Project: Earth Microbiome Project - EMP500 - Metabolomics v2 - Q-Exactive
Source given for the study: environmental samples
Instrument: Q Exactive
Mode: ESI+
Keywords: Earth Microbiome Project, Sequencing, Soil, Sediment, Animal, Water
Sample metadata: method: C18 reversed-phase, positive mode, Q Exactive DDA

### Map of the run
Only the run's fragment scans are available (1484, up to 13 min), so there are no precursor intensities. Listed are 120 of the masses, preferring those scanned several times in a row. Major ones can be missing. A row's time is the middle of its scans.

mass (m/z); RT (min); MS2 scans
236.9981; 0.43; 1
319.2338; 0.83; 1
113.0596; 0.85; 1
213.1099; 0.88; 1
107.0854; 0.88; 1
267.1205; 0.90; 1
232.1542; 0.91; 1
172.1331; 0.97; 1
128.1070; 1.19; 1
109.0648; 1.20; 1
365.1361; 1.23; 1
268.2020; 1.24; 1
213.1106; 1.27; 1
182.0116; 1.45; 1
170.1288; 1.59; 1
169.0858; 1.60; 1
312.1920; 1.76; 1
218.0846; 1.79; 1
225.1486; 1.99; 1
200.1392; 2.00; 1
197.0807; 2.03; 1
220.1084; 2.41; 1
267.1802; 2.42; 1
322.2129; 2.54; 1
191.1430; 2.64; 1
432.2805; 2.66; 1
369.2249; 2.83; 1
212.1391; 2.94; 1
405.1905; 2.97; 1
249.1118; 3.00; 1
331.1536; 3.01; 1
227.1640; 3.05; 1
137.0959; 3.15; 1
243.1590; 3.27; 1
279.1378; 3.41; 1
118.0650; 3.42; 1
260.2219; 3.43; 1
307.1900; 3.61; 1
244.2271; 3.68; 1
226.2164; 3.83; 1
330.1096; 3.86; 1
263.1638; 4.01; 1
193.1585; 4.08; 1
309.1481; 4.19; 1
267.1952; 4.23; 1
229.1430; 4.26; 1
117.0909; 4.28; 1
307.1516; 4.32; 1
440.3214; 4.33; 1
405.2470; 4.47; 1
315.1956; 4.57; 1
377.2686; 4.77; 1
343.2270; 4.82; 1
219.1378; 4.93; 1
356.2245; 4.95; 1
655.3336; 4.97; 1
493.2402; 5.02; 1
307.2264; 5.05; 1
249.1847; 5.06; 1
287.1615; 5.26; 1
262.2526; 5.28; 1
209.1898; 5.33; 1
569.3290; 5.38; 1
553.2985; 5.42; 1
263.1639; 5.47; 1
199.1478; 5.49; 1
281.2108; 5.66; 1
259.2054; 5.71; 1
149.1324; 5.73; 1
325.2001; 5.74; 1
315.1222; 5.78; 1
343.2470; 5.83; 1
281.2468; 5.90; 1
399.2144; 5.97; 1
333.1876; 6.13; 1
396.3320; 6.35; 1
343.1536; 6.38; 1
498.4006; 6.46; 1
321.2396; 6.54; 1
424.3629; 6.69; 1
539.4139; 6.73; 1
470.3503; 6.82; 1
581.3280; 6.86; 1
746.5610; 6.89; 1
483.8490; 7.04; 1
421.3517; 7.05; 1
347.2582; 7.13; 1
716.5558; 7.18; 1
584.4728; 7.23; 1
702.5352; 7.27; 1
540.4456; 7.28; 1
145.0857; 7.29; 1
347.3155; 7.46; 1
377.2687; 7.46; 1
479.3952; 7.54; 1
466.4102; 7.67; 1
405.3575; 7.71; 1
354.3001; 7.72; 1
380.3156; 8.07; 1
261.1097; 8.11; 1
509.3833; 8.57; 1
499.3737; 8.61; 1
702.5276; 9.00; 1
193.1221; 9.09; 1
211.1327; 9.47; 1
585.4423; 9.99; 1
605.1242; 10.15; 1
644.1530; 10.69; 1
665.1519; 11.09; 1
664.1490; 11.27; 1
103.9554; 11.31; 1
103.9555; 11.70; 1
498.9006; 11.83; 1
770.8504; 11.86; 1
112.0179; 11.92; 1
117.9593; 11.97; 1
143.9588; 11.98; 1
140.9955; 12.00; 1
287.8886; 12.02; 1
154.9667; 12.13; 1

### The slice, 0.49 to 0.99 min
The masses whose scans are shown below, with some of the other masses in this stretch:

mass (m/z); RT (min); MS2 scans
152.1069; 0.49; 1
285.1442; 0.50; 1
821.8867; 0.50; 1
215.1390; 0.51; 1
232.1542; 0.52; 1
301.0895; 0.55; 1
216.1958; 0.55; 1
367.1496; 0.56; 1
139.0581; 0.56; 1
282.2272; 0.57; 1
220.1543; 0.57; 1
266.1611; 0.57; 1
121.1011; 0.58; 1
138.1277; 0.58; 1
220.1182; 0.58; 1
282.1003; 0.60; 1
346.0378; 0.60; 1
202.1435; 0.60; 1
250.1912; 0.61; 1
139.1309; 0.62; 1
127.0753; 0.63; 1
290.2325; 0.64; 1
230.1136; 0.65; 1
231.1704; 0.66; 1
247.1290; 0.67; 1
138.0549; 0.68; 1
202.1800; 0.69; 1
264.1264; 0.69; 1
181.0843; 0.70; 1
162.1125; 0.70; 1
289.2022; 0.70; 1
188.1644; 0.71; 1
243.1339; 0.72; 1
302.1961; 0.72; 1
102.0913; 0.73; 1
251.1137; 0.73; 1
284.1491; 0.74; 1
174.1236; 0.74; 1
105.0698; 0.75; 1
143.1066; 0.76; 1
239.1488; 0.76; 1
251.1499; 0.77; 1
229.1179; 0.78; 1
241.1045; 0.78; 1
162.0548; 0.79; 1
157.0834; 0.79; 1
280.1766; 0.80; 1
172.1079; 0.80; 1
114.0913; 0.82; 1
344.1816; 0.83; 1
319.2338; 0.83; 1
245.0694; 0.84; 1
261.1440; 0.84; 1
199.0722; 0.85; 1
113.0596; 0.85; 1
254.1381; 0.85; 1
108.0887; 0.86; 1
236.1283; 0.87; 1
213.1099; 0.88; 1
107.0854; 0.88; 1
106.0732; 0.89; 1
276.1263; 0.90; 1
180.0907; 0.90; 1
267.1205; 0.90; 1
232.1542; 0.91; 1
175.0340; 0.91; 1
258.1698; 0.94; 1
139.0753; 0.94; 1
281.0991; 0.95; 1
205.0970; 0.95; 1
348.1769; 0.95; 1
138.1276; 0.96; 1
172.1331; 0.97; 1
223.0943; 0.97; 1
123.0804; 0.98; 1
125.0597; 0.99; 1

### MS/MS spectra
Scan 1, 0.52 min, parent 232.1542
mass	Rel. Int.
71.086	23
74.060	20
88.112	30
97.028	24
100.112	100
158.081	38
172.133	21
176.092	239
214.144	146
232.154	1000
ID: Ion formula C11H22NO4+; adduct and structure open. Estimated probability 0.99.
Peaks: 71.086 C5H11+; 74.060 C3H8NO+; 88.112 C5H14N+; 97.028 C5H5O2+; 100.112 C6H14N+; 158.081 C7H12NO3+; 172.133 C9H18NO2+; 176.092 C7H14NO4+; 214.144 C11H20NO3+; 232.154 precursor

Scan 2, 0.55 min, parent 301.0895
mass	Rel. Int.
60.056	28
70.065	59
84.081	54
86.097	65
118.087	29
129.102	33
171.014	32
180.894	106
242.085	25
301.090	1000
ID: Fragments with one fitting formula: 118.087 C5H12NO2+, 86.097 C5H12N+, 84.081 C5H10N+, 70.065 C4H8N+. Often a marker: 86.097 (leucine or isoleucine immonium), 84.081 (lysine or pipecolate immonium), 70.065 (proline immonium); isomers are possible. Formula: undetermined. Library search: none.

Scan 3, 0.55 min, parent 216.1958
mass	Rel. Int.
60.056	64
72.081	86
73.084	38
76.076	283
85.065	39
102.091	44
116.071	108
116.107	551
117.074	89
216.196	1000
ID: C12H26NO2+; most likely C12H25NO2 as [M+H]+. No structure assigned. Estimated probability 0.93.
Peaks: 72.081 C4H10N+; 76.076 C3H10NO+; 85.065 C5H9O+; 102.091 C5H12NO+; 116.071 C5H10NO2+; 116.107 C6H14NO+; 216.196 precursor
Chance of each structure: 1-(2-hydroxypropyl)-2,2,6,6-tetramethylpiperidin-4-ol, CC(O)CN1C(C)(C)CC(O)CC1(C)C as [M+H]+ (0.15); 1-(3-hydroxypropyl)-2,2,6,6-tetramethylpiperidin-4-ol, CC1(C)CC(O)CC(C)(C)N1CCCO as [M+H]+ (in silico) (0.08); CC1(C)CC(O)CC(C)(C)[N+]1(C)CCO as [M]+ (0.03); other (0.74)

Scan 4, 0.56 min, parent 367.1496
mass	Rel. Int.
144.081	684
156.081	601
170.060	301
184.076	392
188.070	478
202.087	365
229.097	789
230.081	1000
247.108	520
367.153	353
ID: Formula only (level 4): C17H22N2O7, [M+H]+.
Peaks: 144.081 C10H10N+; 156.081 C11H10N+; 170.060 C11H8NO+; 184.076 C12H10NO+; 188.070 C11H10NO2+; 202.087 C12H12NO2+; 229.097 C13H13N2O2+; 230.081 C13H12NO3+; 247.108 C13H15N2O3+; 367.153 precursor

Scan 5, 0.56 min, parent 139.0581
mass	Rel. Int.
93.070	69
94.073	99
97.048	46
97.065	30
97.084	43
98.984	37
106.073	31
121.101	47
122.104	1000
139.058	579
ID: Ion formula C7H8NO2+; adduct and structure open. The selected precursor is its M+1 isotope peak.

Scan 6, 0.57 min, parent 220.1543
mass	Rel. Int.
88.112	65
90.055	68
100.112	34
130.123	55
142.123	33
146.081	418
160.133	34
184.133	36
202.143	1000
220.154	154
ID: C10H22NO4+; most likely C10H21NO4 as [M+H]+. No structure assigned. Estimated probability 0.98.
Peaks: 88.112 C5H14N+; 90.055 C3H8NO2+; 130.123 C7H16NO+; 146.081 C6H12NO3+; 202.143 C10H20NO3+; 220.154 precursor

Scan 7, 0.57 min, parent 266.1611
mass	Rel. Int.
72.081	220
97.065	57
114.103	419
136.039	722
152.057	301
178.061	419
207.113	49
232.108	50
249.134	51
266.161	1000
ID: C12H20N5O2+; most likely C12H19N5O2 as [M+H]+. No structure assigned. Estimated probability 0.93.
Peaks: 72.081 C4H10N+; 97.065 C6H9O+; 114.103 C5H12N3+; 136.039 C7H6NO2+; 152.057 C5H6N5O+; 178.061 C8H8N3O2+; 207.113 C11H15N2O2+; 249.134 C12H17N4O2+; 266.161 precursor
Chance of each structure for C12H19N5O2 [M+H]+: N=C(N)NCCCCNC(=O)c1cc(N)ccc1O (in silico) (0.12); other (0.88)

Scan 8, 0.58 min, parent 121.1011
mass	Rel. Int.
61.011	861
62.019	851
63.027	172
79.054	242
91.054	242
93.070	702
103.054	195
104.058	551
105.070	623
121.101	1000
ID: Ion formula C9H13+; adduct and structure open.

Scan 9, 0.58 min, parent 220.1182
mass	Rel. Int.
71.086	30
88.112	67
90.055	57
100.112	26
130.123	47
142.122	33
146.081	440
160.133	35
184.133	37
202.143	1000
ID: C9H18NO5+; most likely C9H17NO5 as [M+H]+. No structure assigned. Some main peaks are unassigned, so the spectrum may be mixed.

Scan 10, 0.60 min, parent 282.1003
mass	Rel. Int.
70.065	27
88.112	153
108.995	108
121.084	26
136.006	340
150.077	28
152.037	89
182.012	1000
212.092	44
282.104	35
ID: Formula candidates: C10H20NO6S+, score 0.56. If right, neutral C10H19NO6S, [M+H]+. Assuming C10H20NO6S+: peaks explained: 212.092 C10H14NO4+, 182.012 C4H8NO5S+, 152.037 C4H10NO3S+, 136.006 C3H6NO3S+, 108.995 C2H5O3S+, 88.112 C5H14N+. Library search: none.

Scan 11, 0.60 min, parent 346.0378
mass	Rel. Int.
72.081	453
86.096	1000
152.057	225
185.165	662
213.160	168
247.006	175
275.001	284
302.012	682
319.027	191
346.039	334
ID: Precursor loses HCN to 319.027. Fragments with one fitting formula: 86.096 C5H12N+, 72.081 C4H10N+. Often a marker: 86.096 (leucine or isoleucine immonium); isomers are possible. Formula: undetermined. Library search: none.

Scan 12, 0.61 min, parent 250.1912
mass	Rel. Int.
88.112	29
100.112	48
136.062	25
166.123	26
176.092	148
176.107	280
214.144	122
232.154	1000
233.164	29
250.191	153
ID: Ion formula probably C14H24N3O+. This scan alone may not settle the call. Some main peaks are unassigned, so the spectrum may be mixed.

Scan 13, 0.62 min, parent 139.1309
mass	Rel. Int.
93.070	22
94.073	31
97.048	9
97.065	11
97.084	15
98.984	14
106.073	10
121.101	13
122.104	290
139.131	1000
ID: Ion formula C9H16N+; adduct and structure open. The selected precursor is its M+1 isotope peak.

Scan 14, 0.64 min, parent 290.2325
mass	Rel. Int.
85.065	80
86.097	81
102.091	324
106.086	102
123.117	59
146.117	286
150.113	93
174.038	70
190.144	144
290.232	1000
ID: Ion formula C15H32NO4+; adduct and structure open. Estimated probability 0.99.
Peaks: 85.065 C5H9O+; 86.097 C5H12N+; 102.091 C5H12NO+; 106.086 C4H12NO2+; 123.117 C9H15+; 146.117 C7H16NO2+; 150.113 C6H16NO3+; 190.144 C9H20NO3+; 290.232 precursor

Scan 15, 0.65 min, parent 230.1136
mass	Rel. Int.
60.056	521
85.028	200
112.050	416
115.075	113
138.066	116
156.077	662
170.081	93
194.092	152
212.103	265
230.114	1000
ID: C9H16N3O4+; most likely C9H15N3O4 as [M+H]+. No structure assigned. Estimated probability 0.70.
Peaks: 85.028 C4H5O2+; 112.050 C4H6N3O+; 115.075 C6H11O2+; 138.066 C6H8N3O+; 156.077 C6H10N3O2+; 170.081 C8H12NO3+; 194.092 C9H12N3O2+; 212.103 C9H14N3O3+; 230.114 precursor

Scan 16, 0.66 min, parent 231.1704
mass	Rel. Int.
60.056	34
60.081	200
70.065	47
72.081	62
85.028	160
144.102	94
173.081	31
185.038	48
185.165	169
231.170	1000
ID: Ion formula C11H23N2O3+; adduct and structure open. Estimated probability 0.99.
Peaks: 60.081 C3H10N+; 70.065 C4H8N+; 72.081 C4H10N+; 85.028 C4H5O2+; 144.102 C7H14NO2+; 185.165 C10H21N2O+; 231.170 precursor
Chance of each structure: CCC(C)C(NC(=O)C[N+](C)(C)C)C(=O)[O-] as [M]+ (0.07); CC(C)CC(NC(=O)C[N+](C)(C)C)C(=O)[O-] as [M+H]+ (0.04); other (0.89)

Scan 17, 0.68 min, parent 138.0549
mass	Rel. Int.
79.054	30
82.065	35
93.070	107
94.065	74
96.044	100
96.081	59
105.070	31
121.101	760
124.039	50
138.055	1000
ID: Ion formula C7H8NO2+; adduct and structure open.

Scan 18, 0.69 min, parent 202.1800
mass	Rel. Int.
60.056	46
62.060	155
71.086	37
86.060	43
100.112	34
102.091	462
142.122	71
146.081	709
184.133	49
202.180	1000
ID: Ion formula C11H24NO2+; adduct and structure open.

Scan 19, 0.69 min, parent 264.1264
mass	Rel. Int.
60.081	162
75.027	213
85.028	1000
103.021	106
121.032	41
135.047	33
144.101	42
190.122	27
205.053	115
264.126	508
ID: Ion formula C11H22NO4S+; adduct and structure open. Estimated probability 0.97.
Peaks: 60.081 C3H10N+; 75.027 C3H7S+; 85.028 C4H5O2+; 103.021 C4H7OS+; 121.032 C4H9O2S+; 144.101 C7H14NO2+; 205.053 C8H13O4S+; 264.126 precursor

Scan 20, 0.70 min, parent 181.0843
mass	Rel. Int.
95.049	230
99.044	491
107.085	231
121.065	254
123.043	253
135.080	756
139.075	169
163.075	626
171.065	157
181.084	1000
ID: Fragments with one fitting formula: 139.075 C8H11O2+, 135.080 C9H11O+, 121.065 C8H9O+, 107.085 C8H11+, 99.044 C5H7O2+, 95.049 C6H7O+. Formula: undetermined. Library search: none.

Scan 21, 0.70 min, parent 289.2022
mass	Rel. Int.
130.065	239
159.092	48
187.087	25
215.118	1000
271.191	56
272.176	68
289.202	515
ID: C16H25N4O+; most likely C16H24N4O as [M+H]+. No structure assigned. Estimated probability 0.75.
Peaks: 130.065 C9H8N+; 159.092 C10H11N2+; 215.118 C13H15N2O+; 271.191 C16H23N4+; 272.176 C16H22N3O+; 289.202 precursor

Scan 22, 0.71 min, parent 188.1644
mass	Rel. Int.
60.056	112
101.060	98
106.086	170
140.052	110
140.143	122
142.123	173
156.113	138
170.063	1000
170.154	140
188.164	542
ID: C10H22NO2+; most likely C10H21NO2 as [M+H]+. No structure assigned.

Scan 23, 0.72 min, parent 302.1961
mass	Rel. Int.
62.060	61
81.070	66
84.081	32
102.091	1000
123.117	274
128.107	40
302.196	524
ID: [M+H]+ of C15H27NO5; best candidate, uncertain: CC1(C)CC(OC(=O)CCC(=O)O)CC(C)(C)N1CCO. Estimated probability 0.65.
Peaks: 62.060 C2H8NO+; 81.070 C6H9+; 102.091 C5H12NO+; 123.117 C9H15+; 302.196 precursor
Chance of each structure for C15H27NO5 [M+H]+: CC1(C)CC(OC(=O)CCC(=O)O)CC(C)(C)N1CCO (0.65); CC1(C)CC(O)CC(C)(C)N1CCOC(=O)CCC(=O)O (0.05); CCON1C(C)(C)CC(OC(=O)CCC(=O)O)CC1(C)C (0.04); CC(O)N1C(C)(C)CC(OC(=O)CCC(=O)O)CC1(C)C (0.03); other (0.23)

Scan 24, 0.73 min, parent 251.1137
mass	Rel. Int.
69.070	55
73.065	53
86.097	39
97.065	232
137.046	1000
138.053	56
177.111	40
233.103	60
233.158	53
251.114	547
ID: C11H15N4O3+; most likely C11H14N4O3 as [M+H]+. No structure assigned. Estimated probability 0.93.
Peaks: 69.070 C5H9+; 73.065 C4H9O+; 97.065 C6H9O+; 137.046 C5H5N4O+; 233.103 C11H13N4O2+; 251.114 precursor
Chance of each structure for C11H14N4O3 [M+H]+: O=C(O)CCCCCn1cnc2c(=O)[nH]cnc21 (in silico) (0.18); Aristeromycin M, CC1CC(n2cnc3c(=O)[nH]cnc32)C(O)C1O (0.06); other (0.76)

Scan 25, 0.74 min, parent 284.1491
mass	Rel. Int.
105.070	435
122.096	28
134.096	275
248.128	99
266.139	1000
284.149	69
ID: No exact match. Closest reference: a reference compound, OCC(O)C(O)C(O)C(CO)NCCc1ccccc1 ([M+H]+ 286.1649), shifted by -2.0157 (-H2). That gives C14H21NO5 ([M+H]+). Most simply two fewer hydrogens (one more ring or double bond), position undetermined.
Peaks: 105.070 C8H9+; 122.096 C8H12N+; 134.096 C9H12N+; 248.128 C14H18NO3+; 266.139 C14H20NO4+; 284.149 precursor

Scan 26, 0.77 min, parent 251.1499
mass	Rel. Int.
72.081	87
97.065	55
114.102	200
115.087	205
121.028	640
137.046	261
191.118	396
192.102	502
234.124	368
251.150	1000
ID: Ion formula C12H19N4O2+; adduct and structure open. Estimated probability 1.00.
Peaks: 72.081 C4H10N+; 97.065 C6H9O+; 114.102 C5H12N3+; 115.087 C5H11N2O+; 121.028 C7H5O2+; 137.046 C5H5N4O+; 191.118 C11H15N2O+; 192.102 C11H14NO2+; 234.124 C12H16N3O2+; 251.150 precursor

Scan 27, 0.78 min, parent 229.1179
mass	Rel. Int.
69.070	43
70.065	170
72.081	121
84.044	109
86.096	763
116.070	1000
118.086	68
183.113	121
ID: C10H17N2O4+; most likely C10H16N2O4 as [M+H]+. No structure assigned. Estimated probability 0.90. Likely class: Carboxylic acids and derivatives.
Peaks: 69.070 C5H9+; 70.065 C4H8N+; 72.081 C4H10N+; 84.044 C4H6NO+; 86.096 C5H12N+; 116.070 C5H10NO2+; 118.086 C5H12NO2+; 183.113 C9H15N2O2+
Chance of each structure for C10H16N2O4 [M+H]+: Pyroglutamylvaline, CC(C)C(NC(=O)C1CCC(=O)N1)C(=O)O (0.24); Hydroxyprolyl-Proline, O=C(O)C1CCCN1C(=O)C1CC(O)CN1 (0.03); CC(C)C(N)C(=O)N1C(=O)CCC1C(=O)O (0.03); other (0.70)

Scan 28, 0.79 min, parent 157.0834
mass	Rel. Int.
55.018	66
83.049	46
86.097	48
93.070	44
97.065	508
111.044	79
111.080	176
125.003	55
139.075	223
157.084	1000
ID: Fragments with one fitting formula: 111.044 C6H7O2+, 83.049 C5H7O+. Formula: undetermined. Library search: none.

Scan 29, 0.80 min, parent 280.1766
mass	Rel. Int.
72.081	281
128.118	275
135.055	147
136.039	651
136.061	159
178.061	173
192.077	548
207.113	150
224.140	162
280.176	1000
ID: Ion formula probably C13H22N5O2+. Estimated probability 0.70.
Peaks: 72.081 C4H10N+; 128.118 C6H14N3+; 135.055 C7H7N2O+; 136.039 C7H6NO2+; 136.061 C5H6N5+; 178.061 C8H8N3O2+; 192.077 C9H10N3O2+; 207.113 C11H15N2O2+; 224.140 C11H18N3O2+; 280.176 precursor

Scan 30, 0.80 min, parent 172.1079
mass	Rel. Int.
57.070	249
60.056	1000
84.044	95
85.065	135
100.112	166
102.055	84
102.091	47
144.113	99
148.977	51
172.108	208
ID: C7H14N3O2+; most likely C7H13N3O2 as [M+H]+. No structure assigned. Estimated probability 0.91.
Peaks: 57.070 C4H9+; 84.044 C4H6NO+; 85.065 C5H9O+; 100.112 C6H14N+; 102.055 C4H8NO2+; 102.091 C5H12NO+; 144.113 C6H14N3O+; 172.108 precursor

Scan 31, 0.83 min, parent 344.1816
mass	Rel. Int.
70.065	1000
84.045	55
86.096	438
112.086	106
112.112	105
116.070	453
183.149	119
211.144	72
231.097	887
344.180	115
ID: C15H26N3O6+; most likely C15H25N3O6 as [M+H]+. No structure assigned. Estimated probability 0.98.
Peaks: 70.065 C4H8N+; 84.045 C4H6NO+; 86.096 C5H12N+; 112.086 C5H10N3+; 112.112 C7H14N+; 116.070 C5H10NO2+; 183.149 C10H19N2O+; 211.144 C11H19N2O2+; 231.097 C9H15N2O5+; 344.180 precursor
Chance of each structure for C15H25N3O6 [M+H]+: Ile-Asp-Pro, CCC(C)C(N)C(=O)NC(CC(=O)O)C(=O)N1CCCC1C(=O)O (0.49); Leu-Asp-Pro, CC(C)CC(N)C(=O)NC(CC(=O)O)C(=O)N1CCCC1C(=O)O (0.11); other (0.40)

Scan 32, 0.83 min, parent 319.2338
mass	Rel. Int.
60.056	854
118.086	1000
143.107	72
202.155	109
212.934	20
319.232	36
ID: Formula candidates: C14H31N4O4+, score 0.63. If right, neutral C14H30N4O4, [M+H]+. Assuming C14H31N4O4+: assigned ions: 202.155 C9H20N3O2+, 143.107 C8H15O2+, 118.086 C5H12NO2+. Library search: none.

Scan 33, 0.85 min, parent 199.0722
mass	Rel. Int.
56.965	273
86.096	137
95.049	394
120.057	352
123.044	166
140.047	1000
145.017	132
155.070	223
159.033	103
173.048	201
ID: Fragments with one fitting formula: 155.070 C8H11O3+, 123.044 C7H7O2+, 95.049 C6H7O+. Formula: undetermined. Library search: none.

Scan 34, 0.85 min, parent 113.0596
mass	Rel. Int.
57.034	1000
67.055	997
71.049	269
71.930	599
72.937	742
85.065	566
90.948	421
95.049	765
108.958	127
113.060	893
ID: Ion formula probably C6H9O2+. Estimated probability 0.52.
Peaks: 57.034 C3H5O+; 67.055 C5H7+; 71.049 C4H7O+; 85.065 C5H9O+; 95.049 C6H7O+; 113.060 precursor

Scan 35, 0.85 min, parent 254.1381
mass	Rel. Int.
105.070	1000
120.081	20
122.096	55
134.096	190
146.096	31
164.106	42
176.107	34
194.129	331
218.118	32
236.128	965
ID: C13H20NO4+; most likely C13H19NO4 as [M+H]+. No structure assigned. Estimated probability 0.97. Likely class: Benzene and substituted derivatives.
Peaks: 105.070 C8H9+; 122.096 C8H12N+; 134.096 C9H12N+; 164.106 C10H14NO+; 194.129 C12H18O2+•; 236.128 C13H18NO3+

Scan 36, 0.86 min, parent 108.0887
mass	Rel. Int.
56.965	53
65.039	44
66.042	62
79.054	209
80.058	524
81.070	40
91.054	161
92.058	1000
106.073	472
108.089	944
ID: Ion formula C8H11+; adduct and structure open. The selected precursor is its M+1 isotope peak.

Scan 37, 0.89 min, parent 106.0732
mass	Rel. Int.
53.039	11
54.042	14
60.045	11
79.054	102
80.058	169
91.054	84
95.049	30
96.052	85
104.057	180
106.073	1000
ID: Ion formula C8H9+; adduct and structure open. The selected precursor is its M+1 isotope peak.

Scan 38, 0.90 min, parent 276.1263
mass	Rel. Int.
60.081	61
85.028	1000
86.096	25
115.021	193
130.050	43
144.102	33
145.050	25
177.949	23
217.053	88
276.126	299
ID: Ion formula probably C12H22NO4S+. Estimated probability 0.88.
Peaks: 60.081 C3H10N+; 85.028 C4H5O2+; 115.021 C5H7OS+; 130.050 C5H8NO3+; 217.053 C9H13O4S+; 276.126 precursor

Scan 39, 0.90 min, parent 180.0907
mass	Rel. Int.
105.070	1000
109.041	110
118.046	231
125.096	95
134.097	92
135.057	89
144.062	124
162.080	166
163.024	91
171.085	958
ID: Precursor loses H2O to 162.080. Fragments with one fitting formula: 134.097 C9H12N+, 105.070 C8H9+. Formula: undetermined. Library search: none.

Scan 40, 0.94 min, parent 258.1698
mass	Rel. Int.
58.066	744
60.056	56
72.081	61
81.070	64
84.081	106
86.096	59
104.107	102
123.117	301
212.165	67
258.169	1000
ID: C13H24NO4+; most likely C13H23NO4 as [M+H]+. No structure assigned. Estimated probability 0.96.
Peaks: 58.066 C3H8N+; 72.081 C4H10N+; 81.070 C6H9+; 84.081 C5H10N+; 86.096 C5H12N+; 104.107 C5H14NO+; 123.117 C9H15+; 212.165 C12H22NO2+; 258.169 precursor
Chance of each structure for C13H23NO4 [M+H]+: 4-oxo-4-(2,2,6,6-tetramethylpiperidin-4-yl)oxybutanoic acid, CC1(C)CC(OC(=O)CCC(=O)O)CC(C)(C)N1 (0.39); COC(=O)CC(=O)OC1CC(C)(C)NC(C)(C)C1 (0.07); other (0.54)

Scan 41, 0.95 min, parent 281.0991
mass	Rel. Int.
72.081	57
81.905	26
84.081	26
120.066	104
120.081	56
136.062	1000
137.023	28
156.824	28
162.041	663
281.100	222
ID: [M+H]+ of C10H12N6O4; best candidate, uncertain: 3-hydroxy-2-(7H-purin-6-ylcarbamoylamino)butanoic acid, CC(O)C(NC(=O)Nc1ncnc2nc[nH]c12)C(=O)O. Estimated probability 0.66.
Peaks: 72.081 C4H10N+; 120.066 C4H10NO3+; 136.062 C5H6N5+; 162.041 C6H4N5O+; 281.100 precursor
Chance of each structure for C10H12N6O4 [M+H]+: 3-hydroxy-2-(7H-purin-6-ylcarbamoylamino)butanoic acid, CC(O)C(NC(=O)Nc1ncnc2nc[nH]c12)C(=O)O (0.66); other (0.34)

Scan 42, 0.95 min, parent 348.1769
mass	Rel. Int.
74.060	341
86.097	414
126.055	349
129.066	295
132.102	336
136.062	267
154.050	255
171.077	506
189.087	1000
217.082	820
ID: C14H26N3O7+; most likely C14H25N3O7 as [M+H]+. No structure assigned. Estimated probability 0.98.
Peaks: 74.060 C3H8NO+; 86.097 C5H12N+; 126.055 C6H8NO2+; 129.066 C5H9N2O2+; 132.102 C6H14NO2+; 154.050 C7H8NO3+; 171.077 C7H11N2O3+; 189.087 C7H13N2O4+; 217.082 C8H13N2O5+

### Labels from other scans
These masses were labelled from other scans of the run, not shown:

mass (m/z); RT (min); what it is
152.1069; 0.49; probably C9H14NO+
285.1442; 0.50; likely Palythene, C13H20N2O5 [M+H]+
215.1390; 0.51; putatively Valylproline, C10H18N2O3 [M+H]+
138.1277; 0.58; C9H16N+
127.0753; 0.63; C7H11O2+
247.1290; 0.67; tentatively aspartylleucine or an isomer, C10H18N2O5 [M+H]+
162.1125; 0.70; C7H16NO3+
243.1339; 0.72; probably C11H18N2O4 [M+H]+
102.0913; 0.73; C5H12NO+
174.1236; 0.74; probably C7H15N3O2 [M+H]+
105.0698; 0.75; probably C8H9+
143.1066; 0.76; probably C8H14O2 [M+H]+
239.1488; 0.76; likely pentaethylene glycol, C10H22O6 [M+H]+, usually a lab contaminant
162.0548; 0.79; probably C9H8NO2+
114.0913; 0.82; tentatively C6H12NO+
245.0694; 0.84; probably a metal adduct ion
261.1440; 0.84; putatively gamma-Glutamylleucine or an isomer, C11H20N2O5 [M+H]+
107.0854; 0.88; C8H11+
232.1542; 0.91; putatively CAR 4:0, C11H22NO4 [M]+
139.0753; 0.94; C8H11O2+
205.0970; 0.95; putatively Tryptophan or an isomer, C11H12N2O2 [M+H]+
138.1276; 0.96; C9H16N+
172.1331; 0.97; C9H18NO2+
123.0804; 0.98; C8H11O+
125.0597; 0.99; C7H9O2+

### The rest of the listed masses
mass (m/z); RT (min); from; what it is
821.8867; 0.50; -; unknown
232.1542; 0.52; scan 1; C11H22NO4+
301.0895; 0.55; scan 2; unknown
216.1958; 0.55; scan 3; probably C12H25NO2 [M+H]+
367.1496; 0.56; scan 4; probably C17H22N2O7 [M+H]+
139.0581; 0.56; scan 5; perhaps an isotope peak of C7H8NO2+
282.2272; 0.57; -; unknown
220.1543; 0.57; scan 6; probably C10H21NO4 [M+H]+
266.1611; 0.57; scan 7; probably C12H19N5O2 [M+H]+
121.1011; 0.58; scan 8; probably C9H13+
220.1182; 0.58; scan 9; probably C9H17NO5 [M+H]+ (the spectrum may be mixed)
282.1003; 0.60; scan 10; unknown
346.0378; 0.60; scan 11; unknown
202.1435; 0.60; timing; probably [M+H-H2O]+ of the molecule that gives 220.1543 (C10H21NO4)
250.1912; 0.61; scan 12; tentatively C14H24N3O+ (the spectrum may be mixed)
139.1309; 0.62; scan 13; perhaps an isotope peak of C9H16N+
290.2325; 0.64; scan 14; C15H32NO4+
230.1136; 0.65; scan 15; probably C9H15N3O4 [M+H]+
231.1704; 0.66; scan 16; C11H23N2O3+
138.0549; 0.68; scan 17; probably C7H8NO2+
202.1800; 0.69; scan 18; probably C11H24NO2+
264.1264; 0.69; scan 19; C11H22NO4S+
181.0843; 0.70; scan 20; unknown
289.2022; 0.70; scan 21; probably C16H24N4O [M+H]+
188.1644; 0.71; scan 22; probably C10H21NO2 [M+H]+
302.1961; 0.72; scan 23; tentatively CC1(C)CC(OC(=O)CCC(=O)O)CC(C)(C)N1CCO, C15H27NO5 [M+H]+, usually a lab contaminant
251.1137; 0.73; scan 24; probably C11H14N4O3 [M+H]+
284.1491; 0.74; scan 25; probably C14H21NO5 [M+H]+
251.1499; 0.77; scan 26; C12H19N4O2+
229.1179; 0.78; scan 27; probably C10H16N2O4 [M+H]+
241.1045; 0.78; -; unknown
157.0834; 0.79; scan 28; unknown
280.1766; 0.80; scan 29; tentatively C13H22N5O2+
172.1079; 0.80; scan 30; probably C7H13N3O2 [M+H]+
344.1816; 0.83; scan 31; probably C15H25N3O6 [M+H]+
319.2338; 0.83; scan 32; unknown
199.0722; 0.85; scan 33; unknown
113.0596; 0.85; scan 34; tentatively C6H9O2+
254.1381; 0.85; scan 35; probably C13H19NO4 [M+H]+
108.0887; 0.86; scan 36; perhaps an isotope peak of C8H11+
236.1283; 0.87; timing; probably [M+H-H2O]+ of the molecule that gives 254.1381 (C13H19NO4)
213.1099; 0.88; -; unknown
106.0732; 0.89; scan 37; perhaps an isotope peak of C8H9+
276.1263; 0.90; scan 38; tentatively C12H22NO4S+
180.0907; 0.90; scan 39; unknown
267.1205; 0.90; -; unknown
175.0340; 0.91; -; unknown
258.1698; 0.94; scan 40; probably C13H23NO4 [M+H]+
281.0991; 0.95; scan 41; tentatively 3-hydroxy-2-(7H-purin-6-ylcarbamoylamino)butanoic acid, C10H12N6O4 [M+H]+
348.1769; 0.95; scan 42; probably C14H25N3O7 [M+H]+
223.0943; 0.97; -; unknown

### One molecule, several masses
- At 0.57 min, 2 masses probably come from one molecule, C10H21NO4: 220.1543 [M+H]+ and 202.1435 [M+H-H2O]+.
- At 0.85 min, 2 masses probably come from one molecule, C13H19NO4: 254.1381 [M+H]+ and 236.1283 [M+H-H2O]+.